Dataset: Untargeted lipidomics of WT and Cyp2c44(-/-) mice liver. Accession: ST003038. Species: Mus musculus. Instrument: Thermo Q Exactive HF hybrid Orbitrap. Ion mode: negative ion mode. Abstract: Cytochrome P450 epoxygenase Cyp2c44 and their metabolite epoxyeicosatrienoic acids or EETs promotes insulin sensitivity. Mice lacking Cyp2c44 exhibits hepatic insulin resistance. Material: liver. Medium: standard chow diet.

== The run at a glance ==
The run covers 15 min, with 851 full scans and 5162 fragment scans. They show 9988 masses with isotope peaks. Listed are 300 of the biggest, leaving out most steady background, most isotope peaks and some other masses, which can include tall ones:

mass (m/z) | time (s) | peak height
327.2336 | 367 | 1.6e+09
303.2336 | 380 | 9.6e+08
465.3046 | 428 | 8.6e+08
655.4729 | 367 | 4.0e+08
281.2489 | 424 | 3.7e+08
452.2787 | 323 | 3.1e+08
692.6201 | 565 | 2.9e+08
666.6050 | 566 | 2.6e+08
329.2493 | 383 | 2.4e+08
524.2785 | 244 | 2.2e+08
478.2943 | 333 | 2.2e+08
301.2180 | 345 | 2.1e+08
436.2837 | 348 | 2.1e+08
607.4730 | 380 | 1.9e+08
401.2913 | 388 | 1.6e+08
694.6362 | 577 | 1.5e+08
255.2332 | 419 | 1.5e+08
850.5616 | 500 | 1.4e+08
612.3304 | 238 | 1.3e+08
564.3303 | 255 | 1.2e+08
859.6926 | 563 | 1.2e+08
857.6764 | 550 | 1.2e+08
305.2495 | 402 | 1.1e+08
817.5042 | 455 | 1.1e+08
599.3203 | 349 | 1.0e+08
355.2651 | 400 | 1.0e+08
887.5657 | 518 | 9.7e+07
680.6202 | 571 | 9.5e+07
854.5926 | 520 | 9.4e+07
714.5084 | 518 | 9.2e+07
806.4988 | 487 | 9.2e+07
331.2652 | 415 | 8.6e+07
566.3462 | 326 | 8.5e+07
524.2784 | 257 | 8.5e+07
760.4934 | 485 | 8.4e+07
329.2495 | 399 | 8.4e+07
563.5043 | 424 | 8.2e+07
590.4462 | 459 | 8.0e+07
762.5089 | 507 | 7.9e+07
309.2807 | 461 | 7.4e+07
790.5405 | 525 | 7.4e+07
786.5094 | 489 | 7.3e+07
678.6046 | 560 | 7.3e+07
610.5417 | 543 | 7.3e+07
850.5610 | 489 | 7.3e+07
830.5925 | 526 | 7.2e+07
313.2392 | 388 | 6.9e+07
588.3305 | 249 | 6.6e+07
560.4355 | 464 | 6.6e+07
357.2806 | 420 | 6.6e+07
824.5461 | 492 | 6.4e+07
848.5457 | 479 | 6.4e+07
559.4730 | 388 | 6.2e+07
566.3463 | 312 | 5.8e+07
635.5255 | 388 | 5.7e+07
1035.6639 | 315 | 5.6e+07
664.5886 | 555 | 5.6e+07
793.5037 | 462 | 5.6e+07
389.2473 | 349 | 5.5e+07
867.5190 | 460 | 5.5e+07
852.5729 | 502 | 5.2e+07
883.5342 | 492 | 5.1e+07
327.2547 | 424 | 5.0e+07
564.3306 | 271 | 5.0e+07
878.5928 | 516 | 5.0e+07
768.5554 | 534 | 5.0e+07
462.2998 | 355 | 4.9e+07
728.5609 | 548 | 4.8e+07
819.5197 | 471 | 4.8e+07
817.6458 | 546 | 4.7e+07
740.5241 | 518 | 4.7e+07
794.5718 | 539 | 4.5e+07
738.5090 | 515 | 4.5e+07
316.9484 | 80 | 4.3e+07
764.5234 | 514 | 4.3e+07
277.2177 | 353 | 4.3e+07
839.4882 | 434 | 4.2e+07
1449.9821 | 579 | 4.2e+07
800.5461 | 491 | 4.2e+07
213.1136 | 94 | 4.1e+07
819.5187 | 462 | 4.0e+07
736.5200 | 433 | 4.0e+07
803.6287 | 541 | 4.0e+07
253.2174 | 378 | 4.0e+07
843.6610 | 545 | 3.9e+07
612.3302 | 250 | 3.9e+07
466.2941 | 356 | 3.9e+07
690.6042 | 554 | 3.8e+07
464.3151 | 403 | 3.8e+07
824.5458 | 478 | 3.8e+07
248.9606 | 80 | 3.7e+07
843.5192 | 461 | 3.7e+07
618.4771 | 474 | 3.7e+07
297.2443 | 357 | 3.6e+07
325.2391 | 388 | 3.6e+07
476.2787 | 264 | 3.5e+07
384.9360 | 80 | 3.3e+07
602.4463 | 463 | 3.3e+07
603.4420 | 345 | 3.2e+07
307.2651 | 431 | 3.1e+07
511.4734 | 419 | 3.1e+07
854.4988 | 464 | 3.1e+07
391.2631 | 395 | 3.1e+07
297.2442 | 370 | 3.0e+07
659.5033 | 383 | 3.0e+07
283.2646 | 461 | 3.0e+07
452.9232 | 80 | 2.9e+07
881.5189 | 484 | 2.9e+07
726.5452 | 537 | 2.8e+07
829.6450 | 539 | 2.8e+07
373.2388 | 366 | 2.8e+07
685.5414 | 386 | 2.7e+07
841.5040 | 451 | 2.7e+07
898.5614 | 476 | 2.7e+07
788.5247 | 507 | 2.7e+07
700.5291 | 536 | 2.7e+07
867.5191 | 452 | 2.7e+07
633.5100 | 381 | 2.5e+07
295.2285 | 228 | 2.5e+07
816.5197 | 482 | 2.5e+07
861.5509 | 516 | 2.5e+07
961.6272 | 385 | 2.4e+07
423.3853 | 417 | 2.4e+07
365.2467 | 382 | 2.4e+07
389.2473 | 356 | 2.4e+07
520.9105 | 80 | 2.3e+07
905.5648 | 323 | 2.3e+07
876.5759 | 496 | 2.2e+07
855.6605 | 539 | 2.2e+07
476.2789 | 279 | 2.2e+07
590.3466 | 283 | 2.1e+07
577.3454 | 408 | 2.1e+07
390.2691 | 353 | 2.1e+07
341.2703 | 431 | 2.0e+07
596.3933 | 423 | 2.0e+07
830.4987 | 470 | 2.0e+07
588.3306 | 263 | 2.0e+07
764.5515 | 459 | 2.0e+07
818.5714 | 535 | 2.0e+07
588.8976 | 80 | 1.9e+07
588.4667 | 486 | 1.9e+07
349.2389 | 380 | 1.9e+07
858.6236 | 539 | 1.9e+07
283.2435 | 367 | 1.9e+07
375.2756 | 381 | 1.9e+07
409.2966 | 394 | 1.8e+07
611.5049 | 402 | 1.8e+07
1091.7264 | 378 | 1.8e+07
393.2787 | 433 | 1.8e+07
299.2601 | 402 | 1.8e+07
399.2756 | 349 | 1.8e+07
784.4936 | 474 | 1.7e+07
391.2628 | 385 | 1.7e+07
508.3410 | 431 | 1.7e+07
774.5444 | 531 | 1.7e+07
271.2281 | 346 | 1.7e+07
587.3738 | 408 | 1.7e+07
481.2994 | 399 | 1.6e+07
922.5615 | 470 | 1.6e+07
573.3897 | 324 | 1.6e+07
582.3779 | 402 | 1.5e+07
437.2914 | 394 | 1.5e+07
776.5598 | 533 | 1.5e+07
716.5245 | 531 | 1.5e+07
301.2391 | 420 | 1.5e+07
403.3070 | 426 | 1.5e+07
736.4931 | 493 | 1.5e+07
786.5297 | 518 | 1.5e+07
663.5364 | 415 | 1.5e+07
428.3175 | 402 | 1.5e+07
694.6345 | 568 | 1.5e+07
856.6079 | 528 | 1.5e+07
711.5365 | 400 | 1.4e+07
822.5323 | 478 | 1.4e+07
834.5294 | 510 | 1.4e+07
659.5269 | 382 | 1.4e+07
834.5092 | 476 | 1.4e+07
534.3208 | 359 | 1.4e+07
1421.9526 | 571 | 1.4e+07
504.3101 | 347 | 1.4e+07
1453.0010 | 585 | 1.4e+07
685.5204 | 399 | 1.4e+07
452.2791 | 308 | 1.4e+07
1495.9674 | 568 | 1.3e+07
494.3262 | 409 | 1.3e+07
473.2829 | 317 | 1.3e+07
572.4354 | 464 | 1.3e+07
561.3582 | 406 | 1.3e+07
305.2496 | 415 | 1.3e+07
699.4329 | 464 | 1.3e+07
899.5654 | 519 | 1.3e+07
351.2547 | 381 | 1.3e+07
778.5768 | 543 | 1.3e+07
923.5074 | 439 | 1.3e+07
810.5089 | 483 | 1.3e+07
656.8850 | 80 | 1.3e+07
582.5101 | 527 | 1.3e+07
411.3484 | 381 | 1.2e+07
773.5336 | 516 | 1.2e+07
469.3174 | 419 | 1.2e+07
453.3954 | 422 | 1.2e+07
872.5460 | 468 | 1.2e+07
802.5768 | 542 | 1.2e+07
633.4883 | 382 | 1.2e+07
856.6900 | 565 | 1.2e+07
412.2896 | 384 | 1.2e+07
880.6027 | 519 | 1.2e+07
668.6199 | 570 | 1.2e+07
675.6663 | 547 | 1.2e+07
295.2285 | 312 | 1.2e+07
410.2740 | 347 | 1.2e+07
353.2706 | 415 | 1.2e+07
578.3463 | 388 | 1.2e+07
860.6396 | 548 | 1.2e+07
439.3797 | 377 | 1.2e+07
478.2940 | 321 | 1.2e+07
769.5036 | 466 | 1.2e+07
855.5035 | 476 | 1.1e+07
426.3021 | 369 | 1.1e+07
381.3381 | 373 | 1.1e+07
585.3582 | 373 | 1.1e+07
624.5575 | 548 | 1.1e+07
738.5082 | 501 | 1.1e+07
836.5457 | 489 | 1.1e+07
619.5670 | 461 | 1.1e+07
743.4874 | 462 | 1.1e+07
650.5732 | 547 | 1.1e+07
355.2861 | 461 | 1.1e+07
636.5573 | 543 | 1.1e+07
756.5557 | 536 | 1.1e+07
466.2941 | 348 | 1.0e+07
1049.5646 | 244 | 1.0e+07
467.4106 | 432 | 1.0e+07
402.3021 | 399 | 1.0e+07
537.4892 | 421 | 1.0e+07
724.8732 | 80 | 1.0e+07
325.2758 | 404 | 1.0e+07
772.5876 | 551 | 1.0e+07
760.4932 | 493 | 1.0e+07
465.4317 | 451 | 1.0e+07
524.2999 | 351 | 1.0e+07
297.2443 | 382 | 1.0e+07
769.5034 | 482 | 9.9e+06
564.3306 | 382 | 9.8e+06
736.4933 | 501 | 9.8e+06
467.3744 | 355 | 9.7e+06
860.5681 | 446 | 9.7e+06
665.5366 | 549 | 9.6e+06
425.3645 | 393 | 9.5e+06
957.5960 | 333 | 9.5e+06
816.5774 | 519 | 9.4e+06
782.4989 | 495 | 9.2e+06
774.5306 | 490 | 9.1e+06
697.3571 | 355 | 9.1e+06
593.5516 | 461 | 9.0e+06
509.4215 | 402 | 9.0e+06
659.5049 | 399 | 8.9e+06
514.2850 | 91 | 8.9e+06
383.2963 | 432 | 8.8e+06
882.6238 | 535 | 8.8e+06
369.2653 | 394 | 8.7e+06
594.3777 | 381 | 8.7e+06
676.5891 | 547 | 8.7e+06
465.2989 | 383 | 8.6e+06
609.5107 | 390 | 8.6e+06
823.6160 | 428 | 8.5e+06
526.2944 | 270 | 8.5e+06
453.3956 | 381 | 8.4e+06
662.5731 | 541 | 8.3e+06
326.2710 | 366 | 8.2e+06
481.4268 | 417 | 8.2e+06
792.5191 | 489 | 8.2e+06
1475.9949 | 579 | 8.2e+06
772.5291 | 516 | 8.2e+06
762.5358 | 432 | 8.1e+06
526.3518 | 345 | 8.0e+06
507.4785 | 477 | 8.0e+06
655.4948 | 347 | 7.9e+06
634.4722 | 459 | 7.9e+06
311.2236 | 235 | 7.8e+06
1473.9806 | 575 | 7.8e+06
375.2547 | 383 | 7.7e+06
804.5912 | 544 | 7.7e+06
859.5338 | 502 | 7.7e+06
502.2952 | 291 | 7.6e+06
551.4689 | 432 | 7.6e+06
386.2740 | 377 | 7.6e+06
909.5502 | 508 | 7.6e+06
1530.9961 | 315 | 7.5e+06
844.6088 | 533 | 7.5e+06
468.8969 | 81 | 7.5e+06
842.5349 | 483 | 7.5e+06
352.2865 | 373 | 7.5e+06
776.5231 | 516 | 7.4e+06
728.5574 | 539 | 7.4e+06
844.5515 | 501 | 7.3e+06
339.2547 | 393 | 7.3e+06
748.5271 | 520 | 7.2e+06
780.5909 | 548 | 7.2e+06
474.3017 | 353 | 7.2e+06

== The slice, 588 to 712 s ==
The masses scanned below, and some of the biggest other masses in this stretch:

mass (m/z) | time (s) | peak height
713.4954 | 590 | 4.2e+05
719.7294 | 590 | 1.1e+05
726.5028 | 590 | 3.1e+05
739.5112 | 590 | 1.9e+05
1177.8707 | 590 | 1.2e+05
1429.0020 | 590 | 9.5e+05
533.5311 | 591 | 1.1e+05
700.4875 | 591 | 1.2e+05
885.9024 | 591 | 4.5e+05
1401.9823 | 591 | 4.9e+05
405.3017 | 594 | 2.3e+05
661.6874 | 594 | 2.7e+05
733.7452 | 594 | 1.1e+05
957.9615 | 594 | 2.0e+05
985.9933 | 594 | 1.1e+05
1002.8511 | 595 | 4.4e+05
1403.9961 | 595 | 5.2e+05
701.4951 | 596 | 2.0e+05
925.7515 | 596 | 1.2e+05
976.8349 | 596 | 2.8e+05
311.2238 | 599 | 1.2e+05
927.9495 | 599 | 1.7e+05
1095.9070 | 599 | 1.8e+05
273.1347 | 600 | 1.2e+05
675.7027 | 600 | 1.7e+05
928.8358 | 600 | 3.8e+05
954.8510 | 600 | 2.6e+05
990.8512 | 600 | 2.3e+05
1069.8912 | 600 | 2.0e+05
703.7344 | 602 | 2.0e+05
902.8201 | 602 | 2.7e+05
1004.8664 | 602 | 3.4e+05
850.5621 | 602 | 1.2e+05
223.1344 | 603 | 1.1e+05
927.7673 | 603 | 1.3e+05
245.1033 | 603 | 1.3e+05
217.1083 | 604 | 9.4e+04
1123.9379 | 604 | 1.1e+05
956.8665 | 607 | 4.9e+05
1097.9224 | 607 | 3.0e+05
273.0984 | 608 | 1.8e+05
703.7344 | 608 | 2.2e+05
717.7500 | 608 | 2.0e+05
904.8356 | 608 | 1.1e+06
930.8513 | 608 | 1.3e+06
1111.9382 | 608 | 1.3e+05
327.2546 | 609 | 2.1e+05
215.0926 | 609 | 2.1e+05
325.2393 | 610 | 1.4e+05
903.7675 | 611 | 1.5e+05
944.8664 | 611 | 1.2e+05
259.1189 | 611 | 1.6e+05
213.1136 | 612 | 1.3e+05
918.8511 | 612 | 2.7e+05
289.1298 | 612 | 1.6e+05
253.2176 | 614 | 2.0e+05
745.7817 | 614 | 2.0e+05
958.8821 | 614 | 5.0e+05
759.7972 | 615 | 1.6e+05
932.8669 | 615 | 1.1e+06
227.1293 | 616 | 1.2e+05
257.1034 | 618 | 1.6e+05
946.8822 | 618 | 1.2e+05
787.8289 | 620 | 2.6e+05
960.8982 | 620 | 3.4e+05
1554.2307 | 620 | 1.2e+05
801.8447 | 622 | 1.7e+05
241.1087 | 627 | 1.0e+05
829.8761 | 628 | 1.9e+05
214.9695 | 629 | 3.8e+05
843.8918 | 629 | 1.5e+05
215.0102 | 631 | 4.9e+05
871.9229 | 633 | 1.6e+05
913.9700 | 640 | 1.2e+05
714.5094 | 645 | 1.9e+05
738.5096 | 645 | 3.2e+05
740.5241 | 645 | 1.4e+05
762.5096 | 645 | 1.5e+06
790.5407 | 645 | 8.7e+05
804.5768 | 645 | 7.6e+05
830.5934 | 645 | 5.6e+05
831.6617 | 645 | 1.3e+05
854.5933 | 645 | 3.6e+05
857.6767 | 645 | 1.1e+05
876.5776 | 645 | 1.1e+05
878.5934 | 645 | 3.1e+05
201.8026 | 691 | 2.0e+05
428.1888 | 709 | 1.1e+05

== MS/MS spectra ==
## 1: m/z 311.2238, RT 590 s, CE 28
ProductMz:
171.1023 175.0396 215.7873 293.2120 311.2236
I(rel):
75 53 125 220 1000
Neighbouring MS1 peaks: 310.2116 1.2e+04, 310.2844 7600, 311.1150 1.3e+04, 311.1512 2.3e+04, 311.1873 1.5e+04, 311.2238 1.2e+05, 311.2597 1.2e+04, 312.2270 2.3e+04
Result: Likely formula C18H32O4 ([M-H]-, ion C18H31O4-). Class: Fatty Acyls.
Peak formulas, by exact mass: 171.1023: C9H15O3-; 293.2120: C18H29O3-; 311.2236: C18H31O4- precursor

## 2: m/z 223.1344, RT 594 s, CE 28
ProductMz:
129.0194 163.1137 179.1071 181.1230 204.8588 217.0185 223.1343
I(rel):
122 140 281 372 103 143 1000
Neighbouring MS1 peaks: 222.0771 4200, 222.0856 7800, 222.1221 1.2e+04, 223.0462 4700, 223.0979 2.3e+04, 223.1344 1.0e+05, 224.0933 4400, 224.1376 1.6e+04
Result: Ion formula C13H19O3-; adduct and structure open.
Peak formulas, by exact mass: 163.1137: C11H15O-; 179.1071: C11H15O2-; 181.1230: C11H17O2-; 223.1343: C13H19O3- precursor

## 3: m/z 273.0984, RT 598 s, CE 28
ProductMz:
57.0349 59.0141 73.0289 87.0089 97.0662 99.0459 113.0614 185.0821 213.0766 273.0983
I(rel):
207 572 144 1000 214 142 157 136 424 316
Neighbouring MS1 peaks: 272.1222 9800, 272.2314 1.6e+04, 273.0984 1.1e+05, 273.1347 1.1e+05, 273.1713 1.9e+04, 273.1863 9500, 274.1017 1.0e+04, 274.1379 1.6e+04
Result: Ion formula C12H17O7-; adduct and structure open.
Peak formulas, by exact mass: 57.0349: C3H5O-; 59.0141: C2H3O2-; 73.0289: C3H5O2-; 87.0089: C3H3O3-; 97.0662: C6H9O-; 99.0459: C5H7O2-; 113.0614: C6H9O2-; 185.0821: C9H13O4-; 213.0766: C10H13O5-; 273.0983: C12H17O7- precursor

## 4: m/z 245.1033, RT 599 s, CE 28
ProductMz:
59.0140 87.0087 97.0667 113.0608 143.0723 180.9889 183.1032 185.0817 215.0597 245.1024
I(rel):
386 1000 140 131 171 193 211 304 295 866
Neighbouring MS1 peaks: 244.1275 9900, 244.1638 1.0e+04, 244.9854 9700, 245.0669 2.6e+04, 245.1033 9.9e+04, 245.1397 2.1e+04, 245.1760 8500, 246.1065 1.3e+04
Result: Ion formula C11H17O6-; adduct and structure open.
Peak formulas, by exact mass: 59.0140: C2H3O2-; 87.0087: C3H3O3-; 97.0667: C6H9O-; 113.0608: C6H9O2-; 143.0723: C7H11O3-; 183.1032: C10H15O3-; 185.0817: C9H13O4-; 245.1024: C11H17O6- precursor

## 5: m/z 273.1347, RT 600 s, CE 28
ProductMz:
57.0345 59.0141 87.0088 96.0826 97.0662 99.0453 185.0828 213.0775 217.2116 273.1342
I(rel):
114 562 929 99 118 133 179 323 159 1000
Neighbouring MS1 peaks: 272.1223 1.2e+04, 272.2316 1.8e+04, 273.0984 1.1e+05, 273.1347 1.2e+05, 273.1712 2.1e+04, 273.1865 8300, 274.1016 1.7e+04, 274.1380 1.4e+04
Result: Ion formula C13H21O6-; adduct and structure open.
Peak formulas, by exact mass: 57.0345: C3H5O-; 59.0141: C2H3O2-; 87.0088: C3H3O3-; 97.0662: C6H9O-; 99.0453: C5H7O2-; 185.0828: C9H13O4-; 213.0775: C10H13O5-; 273.1342: C13H21O6- precursor

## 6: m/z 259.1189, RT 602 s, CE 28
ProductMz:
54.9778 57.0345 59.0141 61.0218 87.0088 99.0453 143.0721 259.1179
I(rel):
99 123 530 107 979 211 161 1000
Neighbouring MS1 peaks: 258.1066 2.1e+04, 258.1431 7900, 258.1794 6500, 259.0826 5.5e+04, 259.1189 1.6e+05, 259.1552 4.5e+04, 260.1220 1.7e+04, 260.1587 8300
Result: Ion formula C12H19O6-; adduct and structure open.
Peak formulas, by exact mass: 57.0345: C3H5O-; 59.0141: C2H3O2-; 87.0088: C3H3O3-; 99.0453: C5H7O2-; 143.0721: C7H11O3-; 259.1179: C12H19O6- precursor

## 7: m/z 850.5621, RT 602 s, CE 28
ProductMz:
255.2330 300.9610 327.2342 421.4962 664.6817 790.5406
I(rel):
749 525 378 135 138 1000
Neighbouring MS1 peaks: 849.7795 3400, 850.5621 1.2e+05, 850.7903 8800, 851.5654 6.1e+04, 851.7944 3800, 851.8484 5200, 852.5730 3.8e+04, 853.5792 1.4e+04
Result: Fragments are those of a phosphatidylcholine. Mass fits PC 16:0_22:6, C46H80NO8P, as [M+HCOO]-. Chain lengths come from the fragments; sn-positions and double-bond positions are open.
Peak formulas, by exact mass: 255.2330: C16H31O2-; 327.2342: C22H31O2-; 790.5406: C45H77NO8P-

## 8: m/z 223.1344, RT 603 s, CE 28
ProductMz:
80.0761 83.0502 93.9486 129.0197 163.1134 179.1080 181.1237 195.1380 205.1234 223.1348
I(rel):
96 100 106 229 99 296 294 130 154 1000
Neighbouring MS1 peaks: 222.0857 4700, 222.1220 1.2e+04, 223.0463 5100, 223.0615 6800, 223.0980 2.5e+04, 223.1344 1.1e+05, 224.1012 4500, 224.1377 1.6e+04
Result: Ion formula C13H19O3-; adduct and structure open.
Peak formulas, by exact mass: 83.0502: C5H7O-; 163.1134: C11H15O-; 179.1080: C11H15O2-; 181.1237: C11H17O2-; 205.1234: C13H17O2-; 223.1348: C13H19O3- precursor

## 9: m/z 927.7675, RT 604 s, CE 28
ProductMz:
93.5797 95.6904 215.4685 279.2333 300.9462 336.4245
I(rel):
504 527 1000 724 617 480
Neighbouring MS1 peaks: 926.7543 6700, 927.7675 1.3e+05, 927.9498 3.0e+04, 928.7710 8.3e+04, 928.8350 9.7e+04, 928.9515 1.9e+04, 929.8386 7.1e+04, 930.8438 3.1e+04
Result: Ion formula probably C58H103O8-. This scan alone may not settle the call.

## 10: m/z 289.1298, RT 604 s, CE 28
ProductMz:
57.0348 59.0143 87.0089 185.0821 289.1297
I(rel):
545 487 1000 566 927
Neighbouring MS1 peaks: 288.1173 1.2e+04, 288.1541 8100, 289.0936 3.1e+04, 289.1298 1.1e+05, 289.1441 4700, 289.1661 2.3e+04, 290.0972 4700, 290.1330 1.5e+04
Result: Ion formula C13H21O7-; adduct and structure open.
Peak formulas, by exact mass: 57.0348: C3H5O-; 59.0143: C2H3O2-; 87.0089: C3H3O3-; 185.0821: C9H13O4-; 289.1297: C13H21O7- precursor

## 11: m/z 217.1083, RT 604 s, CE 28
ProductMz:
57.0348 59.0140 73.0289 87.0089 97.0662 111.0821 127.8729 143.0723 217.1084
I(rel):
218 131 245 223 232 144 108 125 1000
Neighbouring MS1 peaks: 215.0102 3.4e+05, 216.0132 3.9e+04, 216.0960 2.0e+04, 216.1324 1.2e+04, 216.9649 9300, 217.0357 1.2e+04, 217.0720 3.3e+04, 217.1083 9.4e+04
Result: Ion formula C10H17O5-; adduct and structure open.
Peak formulas, by exact mass: 57.0348: C3H5O-; 59.0140: C2H3O2-; 73.0289: C3H5O2-; 87.0089: C3H3O3-; 97.0662: C6H9O-; 111.0821: C7H11O-; 143.0723: C7H11O3-; 217.1084: C10H17O5- precursor

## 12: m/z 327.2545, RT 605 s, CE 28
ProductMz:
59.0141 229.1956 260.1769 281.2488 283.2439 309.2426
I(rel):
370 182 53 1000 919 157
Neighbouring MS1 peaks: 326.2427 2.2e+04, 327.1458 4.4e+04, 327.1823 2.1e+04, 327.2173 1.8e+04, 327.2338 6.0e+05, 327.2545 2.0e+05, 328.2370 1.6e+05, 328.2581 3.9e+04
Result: Ion formula C19H35O4-; adduct and structure open.
Peak formulas, by exact mass: 59.0141: C2H3O2-; 229.1956: C17H25-; 281.2488: C18H33O2-; 309.2426: C19H33O3-

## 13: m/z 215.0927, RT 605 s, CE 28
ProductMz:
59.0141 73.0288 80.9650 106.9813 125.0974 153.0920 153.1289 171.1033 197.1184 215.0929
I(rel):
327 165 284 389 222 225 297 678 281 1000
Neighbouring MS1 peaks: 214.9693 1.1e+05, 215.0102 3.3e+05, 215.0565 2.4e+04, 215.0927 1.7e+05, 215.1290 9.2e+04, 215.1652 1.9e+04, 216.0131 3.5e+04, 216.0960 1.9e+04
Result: Ion formula C10H15O5-; adduct and structure open.
Peak formulas, by exact mass: 59.0141: C2H3O2-; 73.0288: C3H5O2-; 125.0974: C8H13O-; 153.0920: C9H13O2-; 171.1033: C9H15O3-; 215.0929: C10H15O5- precursor

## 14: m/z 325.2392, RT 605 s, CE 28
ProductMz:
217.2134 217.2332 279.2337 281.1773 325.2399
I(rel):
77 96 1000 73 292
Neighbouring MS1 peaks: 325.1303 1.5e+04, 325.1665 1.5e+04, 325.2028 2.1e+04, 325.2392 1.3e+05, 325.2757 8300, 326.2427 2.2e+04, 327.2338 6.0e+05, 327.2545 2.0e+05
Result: Ion formula C19H33O4-; adduct and structure open.
Peak formulas, by exact mass: 279.2337: C18H31O2-; 281.1773: C16H25O4-; 325.2399: C19H33O4- precursor

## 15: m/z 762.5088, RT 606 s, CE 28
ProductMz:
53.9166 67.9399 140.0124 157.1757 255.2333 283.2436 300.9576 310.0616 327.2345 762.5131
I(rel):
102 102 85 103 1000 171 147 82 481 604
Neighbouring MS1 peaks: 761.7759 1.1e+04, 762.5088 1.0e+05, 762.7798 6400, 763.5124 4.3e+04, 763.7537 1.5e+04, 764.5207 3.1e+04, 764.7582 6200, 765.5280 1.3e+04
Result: Level 3: PE 16:0_22:6 | C43H74NO8P | [M-H]-. Double-bond positions are not determined.
Peak formulas, by exact mass: 140.0124: C2H7NO4P-; 255.2333: C16H31O2-; 283.2436: C21H31-; 327.2345: C22H31O2-; 762.5131: C43H73NO8P- precursor

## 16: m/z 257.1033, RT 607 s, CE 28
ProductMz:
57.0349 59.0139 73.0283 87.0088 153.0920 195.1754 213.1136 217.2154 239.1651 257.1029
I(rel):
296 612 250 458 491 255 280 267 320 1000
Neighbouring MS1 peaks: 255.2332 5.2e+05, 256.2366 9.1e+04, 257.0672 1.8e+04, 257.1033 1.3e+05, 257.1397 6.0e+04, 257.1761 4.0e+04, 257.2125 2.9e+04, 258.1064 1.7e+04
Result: Ion formula C12H17O6-; adduct and structure open.
Peak formulas, by exact mass: 57.0349: C3H5O-; 59.0139: C2H3O2-; 87.0088: C3H3O3-; 153.0920: C9H13O2-; 213.1136: C11H17O4-; 257.1029: C12H17O6- precursor

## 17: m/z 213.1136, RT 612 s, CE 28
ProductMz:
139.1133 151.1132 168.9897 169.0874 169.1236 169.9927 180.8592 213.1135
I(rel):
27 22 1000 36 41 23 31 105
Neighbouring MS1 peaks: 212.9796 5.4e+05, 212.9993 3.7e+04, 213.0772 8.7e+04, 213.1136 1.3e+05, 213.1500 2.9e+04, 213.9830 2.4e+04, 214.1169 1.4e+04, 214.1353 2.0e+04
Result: Ion formula probably C11H17O4-. This ion alone may not settle the call. Some main peaks are unassigned, so the spectrum may be mixed. The spectrum may be mixed.

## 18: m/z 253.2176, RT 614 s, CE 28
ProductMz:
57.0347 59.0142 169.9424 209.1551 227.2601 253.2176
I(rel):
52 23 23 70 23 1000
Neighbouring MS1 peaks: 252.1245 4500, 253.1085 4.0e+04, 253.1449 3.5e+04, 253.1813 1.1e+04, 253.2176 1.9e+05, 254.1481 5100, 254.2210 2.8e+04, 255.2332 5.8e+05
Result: Ion formula C16H29O2-; adduct and structure open.
Peak formulas, by exact mass: 57.0347: C3H5O-; 59.0142: C2H3O2-; 209.1551: C13H21O2-; 253.2176: C16H29O2- precursor

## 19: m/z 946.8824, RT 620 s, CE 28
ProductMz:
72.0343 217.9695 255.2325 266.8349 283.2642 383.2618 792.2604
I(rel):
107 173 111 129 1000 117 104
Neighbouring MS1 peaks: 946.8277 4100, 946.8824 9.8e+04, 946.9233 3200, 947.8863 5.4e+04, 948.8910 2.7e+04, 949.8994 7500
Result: Ion formula probably C60H116NO6-.
Peak formulas, by exact mass: 255.2325: C16H31O2-; 283.2642: C18H35O2-
Chance of each structure for C60H117NO6 [M-H]-: 2-[bis(2-octadecanoyloxyethyl)amino]ethyl octadecanoate, CCCCCCCCCCCCCCCCCC(=O)OCCN(CCOC(=O)CCCCCCCCCCCCCCCCC)CCOC(=O)CCCCCCCCCCCCCCCCC 42%; something else 58%

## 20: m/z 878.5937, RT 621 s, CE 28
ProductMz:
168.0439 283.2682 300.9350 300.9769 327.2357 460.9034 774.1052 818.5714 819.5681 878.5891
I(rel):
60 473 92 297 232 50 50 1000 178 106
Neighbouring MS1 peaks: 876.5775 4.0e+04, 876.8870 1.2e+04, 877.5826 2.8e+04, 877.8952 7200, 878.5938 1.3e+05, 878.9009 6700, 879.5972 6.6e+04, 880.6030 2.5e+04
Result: Likely formula C48H84NO8P ([M+HCOO]-, ion C49H85NO10P-). Class: Glycerophospholipids.
Peak formulas, by exact mass: 168.0439: C4H11NO4P-; 300.9769: C10H6O9P-; 818.5714: C47H81NO8P-; 878.5891: C49H85NO10P- precursor

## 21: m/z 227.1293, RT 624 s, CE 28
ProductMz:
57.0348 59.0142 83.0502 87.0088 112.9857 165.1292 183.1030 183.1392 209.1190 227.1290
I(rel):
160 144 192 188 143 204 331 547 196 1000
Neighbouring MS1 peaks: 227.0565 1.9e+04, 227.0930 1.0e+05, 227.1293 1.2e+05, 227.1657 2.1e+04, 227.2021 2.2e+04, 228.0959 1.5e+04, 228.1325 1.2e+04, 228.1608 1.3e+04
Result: Likely formula C12H20O4 ([M-H]-, ion C12H19O4-). The spectrum may be mixed.
Peak formulas, by exact mass: 57.0348: C3H5O-; 59.0142: C2H3O2-; 83.0502: C5H7O-; 87.0088: C3H3O3-; 165.1292: C11H17O-; 183.1030: C10H15O3-; 183.1392: C11H19O2-; 209.1190: C12H17O3-; 227.1290: C12H19O4- precursor

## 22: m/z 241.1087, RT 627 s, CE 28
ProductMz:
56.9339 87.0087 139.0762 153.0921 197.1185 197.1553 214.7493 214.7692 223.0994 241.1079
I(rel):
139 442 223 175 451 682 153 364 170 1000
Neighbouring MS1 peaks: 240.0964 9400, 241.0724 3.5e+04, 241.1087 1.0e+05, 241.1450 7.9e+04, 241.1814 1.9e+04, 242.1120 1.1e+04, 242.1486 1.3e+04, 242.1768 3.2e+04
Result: Ion formula probably C12H17O5-. The spectrum may be mixed.

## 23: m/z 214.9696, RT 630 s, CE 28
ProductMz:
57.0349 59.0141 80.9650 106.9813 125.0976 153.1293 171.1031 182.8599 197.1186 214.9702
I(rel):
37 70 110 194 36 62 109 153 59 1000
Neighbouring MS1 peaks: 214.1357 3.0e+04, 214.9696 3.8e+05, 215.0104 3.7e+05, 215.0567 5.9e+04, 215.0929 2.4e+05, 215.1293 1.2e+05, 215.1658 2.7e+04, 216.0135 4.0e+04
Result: Possibly a dimer of the ion at 106.9813. The spectrum may be mixed.

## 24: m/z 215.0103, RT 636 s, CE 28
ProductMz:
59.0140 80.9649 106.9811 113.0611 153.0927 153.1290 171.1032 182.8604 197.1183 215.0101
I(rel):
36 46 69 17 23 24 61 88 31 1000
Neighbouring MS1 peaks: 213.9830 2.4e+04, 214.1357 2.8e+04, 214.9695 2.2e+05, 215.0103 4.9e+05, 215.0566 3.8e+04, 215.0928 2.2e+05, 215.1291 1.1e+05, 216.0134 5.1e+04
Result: Low-mass fragments fit 59.0140 C2H3O2-. The spectrum may be mixed.

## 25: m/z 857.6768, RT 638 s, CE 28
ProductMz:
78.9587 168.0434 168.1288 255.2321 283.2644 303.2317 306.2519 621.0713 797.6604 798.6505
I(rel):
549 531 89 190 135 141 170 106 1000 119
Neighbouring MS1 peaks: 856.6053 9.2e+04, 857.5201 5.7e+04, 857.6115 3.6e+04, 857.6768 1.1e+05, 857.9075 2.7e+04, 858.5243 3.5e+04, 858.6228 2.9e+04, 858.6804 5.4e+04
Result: Ion formula C48H94N2O8P-; adduct and structure open. Class: Sphingolipids. The spectrum may be mixed.
Peak formulas, by exact mass: 78.9587: O3P-; 168.0434: C4H11NO4P-; 283.2644: C18H35O2-

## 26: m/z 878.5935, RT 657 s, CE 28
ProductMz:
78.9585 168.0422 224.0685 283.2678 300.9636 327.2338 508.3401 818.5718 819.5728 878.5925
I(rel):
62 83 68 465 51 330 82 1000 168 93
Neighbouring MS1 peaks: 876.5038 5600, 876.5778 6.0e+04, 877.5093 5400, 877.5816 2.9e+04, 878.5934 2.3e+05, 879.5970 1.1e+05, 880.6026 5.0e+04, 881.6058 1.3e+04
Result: Likely formula C48H84NO8P ([M+HCOO]-, ion C49H85NO10P-). Class: Glycerophospholipids.
Peak formulas, by exact mass: 78.9585: O3P-; 327.2338: C22H31O2-; 508.3401: C25H51NO7P-; 818.5718: C47H81NO8P-; 878.5925: C49H85NO10P- precursor

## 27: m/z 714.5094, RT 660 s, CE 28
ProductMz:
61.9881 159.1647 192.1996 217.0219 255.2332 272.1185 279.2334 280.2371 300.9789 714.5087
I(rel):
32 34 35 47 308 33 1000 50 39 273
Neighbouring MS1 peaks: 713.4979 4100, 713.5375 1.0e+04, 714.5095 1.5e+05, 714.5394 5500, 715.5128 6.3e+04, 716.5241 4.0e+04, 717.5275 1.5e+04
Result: Likely formula C39H74NO8P ([M-H]-, ion C39H73NO8P-). Class: Glycerophospholipids.
Peak formulas, by exact mass: 255.2332: C16H31O2-; 279.2334: C18H31O2-; 714.5087: C39H73NO8P- precursor

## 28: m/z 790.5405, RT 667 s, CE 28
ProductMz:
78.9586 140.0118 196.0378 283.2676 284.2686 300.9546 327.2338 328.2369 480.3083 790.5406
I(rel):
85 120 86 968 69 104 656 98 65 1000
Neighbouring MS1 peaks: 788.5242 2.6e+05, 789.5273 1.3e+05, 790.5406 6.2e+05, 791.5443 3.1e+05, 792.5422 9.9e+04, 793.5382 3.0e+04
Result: Ion formula C45H77NO8P-; adduct and structure open.

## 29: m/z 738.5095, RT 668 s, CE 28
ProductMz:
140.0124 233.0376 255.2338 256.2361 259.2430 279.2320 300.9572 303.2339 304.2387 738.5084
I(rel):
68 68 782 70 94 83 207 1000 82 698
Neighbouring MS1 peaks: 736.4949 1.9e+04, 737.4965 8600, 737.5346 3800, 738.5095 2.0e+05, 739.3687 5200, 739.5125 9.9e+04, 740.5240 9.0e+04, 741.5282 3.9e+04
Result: [M-H]- of PE 16:0_20:4, C41H74NO8P (rule-based lipid annotation).
Peak formulas, by exact mass: 140.0124: C2H7NO4P-; 233.0376: C12H10O3P-; 255.2338: C16H31O2-; 259.2430: C19H31-; 303.2339: C20H31O2-; 738.5084: C41H73NO8P- precursor

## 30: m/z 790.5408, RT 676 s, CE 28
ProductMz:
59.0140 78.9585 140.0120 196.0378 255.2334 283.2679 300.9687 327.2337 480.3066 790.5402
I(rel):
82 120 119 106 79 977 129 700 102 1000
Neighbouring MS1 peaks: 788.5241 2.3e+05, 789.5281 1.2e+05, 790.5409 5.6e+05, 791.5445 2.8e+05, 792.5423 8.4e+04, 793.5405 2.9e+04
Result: Ion formula C45H77NO8P-; adduct and structure open.

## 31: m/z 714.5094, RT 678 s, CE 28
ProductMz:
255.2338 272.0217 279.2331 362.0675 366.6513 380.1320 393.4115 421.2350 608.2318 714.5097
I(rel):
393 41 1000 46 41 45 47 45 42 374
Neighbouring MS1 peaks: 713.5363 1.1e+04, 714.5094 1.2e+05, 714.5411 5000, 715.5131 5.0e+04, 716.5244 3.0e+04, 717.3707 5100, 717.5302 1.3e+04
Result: Likely formula C39H74NO8P ([M-H]-, ion C39H73NO8P-). Class: Glycerophospholipids.
Peak formulas, by exact mass: 255.2338: C16H31O2-; 279.2331: C18H31O2-; 393.4115: C27H53O-; 421.2350: C20H38O7P-; 714.5097: C39H73NO8P- precursor

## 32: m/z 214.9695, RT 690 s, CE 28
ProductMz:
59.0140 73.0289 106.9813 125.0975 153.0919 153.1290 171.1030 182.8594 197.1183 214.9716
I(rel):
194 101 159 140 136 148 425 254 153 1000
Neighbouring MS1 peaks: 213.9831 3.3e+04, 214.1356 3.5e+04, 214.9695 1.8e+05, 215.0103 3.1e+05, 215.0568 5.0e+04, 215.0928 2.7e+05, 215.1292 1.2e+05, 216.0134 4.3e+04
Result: No annotation. The spectrum may be mixed.

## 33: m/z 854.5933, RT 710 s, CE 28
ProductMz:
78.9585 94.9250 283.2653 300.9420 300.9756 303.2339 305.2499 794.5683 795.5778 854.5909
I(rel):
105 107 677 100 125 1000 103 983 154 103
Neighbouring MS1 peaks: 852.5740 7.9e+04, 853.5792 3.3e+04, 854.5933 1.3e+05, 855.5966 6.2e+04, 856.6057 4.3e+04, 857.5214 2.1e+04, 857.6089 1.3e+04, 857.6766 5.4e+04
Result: Lipid: PC 18:0_20:4 (C46H84NO8P, [M+HCOO]-).
Peak formulas, by exact mass: 78.9585: O3P-; 283.2653: C18H35O2-; 300.9756: C10H6O9P-; 303.2339: C20H31O2-; 305.2499: C20H33O2-; 794.5683: C45H81NO8P-; 795.5778: C45H82NO8P-•; 854.5909: C47H85NO10P- precursor

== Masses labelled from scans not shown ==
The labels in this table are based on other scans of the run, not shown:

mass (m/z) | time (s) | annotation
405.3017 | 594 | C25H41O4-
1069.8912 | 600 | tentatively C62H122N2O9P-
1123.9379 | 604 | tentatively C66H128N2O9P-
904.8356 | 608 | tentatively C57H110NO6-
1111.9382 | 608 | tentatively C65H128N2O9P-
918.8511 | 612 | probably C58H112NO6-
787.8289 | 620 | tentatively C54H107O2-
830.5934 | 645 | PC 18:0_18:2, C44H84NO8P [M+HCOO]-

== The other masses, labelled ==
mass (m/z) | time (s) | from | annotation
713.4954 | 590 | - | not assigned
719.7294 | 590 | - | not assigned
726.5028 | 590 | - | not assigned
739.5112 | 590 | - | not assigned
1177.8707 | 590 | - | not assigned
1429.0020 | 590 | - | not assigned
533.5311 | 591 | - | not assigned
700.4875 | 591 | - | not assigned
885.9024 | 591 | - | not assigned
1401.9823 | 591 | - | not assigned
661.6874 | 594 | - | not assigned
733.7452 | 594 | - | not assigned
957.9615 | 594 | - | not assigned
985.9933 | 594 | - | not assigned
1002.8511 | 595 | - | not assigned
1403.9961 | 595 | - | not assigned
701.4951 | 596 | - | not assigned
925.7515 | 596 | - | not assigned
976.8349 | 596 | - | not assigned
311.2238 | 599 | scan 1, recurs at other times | probably C18H32O4 [M-H]- (perhaps background, or a peak's tail)
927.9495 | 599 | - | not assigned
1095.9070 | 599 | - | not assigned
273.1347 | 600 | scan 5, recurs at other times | C13H21O6- (perhaps background, or a peak's tail)
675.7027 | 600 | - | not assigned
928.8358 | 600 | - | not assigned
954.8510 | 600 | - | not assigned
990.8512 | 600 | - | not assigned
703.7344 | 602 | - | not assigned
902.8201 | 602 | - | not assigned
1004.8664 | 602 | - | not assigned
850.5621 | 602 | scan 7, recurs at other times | PC 16:0_22:6, C46H80NO8P [M+HCOO]- (perhaps background, or a peak's tail)
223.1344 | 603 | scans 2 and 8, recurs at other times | C13H19O3- (perhaps background, or a peak's tail)
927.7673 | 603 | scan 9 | tentatively C58H103O8-
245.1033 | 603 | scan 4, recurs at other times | C11H17O6- (perhaps background, or a peak's tail)
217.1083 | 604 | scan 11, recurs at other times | C10H17O5- (perhaps background, or a peak's tail)
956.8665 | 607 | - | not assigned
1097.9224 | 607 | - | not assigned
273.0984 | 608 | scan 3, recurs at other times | C12H17O7- (perhaps background, or a peak's tail)
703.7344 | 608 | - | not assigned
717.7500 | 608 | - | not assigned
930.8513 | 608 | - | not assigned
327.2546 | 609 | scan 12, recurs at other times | C19H35O4- (perhaps background, or a peak's tail)
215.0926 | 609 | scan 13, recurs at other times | C10H15O5- (perhaps background, or a peak's tail)
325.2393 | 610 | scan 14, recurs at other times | C19H33O4- (perhaps background, or a peak's tail)
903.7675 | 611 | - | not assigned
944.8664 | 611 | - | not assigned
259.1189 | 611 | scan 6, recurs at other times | C12H19O6- (perhaps background, or a peak's tail)
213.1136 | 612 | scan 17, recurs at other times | tentatively C11H17O4- (the spectrum may be mixed) (perhaps background, or a peak's tail)
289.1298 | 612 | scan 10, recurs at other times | C13H21O7- (perhaps background, or a peak's tail)
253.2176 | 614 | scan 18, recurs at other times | C16H29O2- (perhaps background, or a peak's tail)
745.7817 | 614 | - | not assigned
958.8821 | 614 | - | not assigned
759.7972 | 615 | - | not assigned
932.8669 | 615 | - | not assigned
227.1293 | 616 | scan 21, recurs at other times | probably C12H20O4 [M-H]- (the spectrum may be mixed) (perhaps background, or a peak's tail)
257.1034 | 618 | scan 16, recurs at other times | C12H17O6- (perhaps background, or a peak's tail)
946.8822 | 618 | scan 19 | tentatively C60H116NO6-
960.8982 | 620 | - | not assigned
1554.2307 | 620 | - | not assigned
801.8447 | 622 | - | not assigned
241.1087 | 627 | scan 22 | tentatively C12H17O5- (the spectrum may be mixed)
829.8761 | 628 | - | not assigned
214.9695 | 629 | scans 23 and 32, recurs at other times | not assigned (perhaps background, or a peak's tail)
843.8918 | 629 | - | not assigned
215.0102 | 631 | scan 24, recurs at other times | not assigned (perhaps background, or a peak's tail)
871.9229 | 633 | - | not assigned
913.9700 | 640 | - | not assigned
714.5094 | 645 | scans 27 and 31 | probably C39H74NO8P [M-H]-
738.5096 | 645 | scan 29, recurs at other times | PE 16:0_20:4, C41H74NO8P [M-H]- (perhaps background, or a peak's tail)
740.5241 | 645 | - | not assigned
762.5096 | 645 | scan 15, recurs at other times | PE 16:0_22:6, C43H74NO8P [M-H]- (perhaps background, or a peak's tail)
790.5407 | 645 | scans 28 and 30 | probably C45H77NO8P-
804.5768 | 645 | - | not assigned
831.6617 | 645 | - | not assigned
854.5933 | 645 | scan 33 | PC 18:0_20:4, C46H84NO8P [M+HCOO]-
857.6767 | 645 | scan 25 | C48H94N2O8P- (the spectrum may be mixed)
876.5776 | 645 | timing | probably [M-H+HCOONa]- of the molecule that gives 854.5933 (PC 18:0_20:4)
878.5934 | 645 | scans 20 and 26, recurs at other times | probably C48H84NO8P [M+HCOO]- (perhaps background, or a peak's tail)
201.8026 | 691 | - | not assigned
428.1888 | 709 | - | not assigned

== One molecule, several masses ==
- At 645 s, 2 masses probably come from one molecule, PC 18:0_20:4 (C46H84NO8P): 854.5933 [M+HCOO]- and 876.5776 [M-H+HCOONa]-.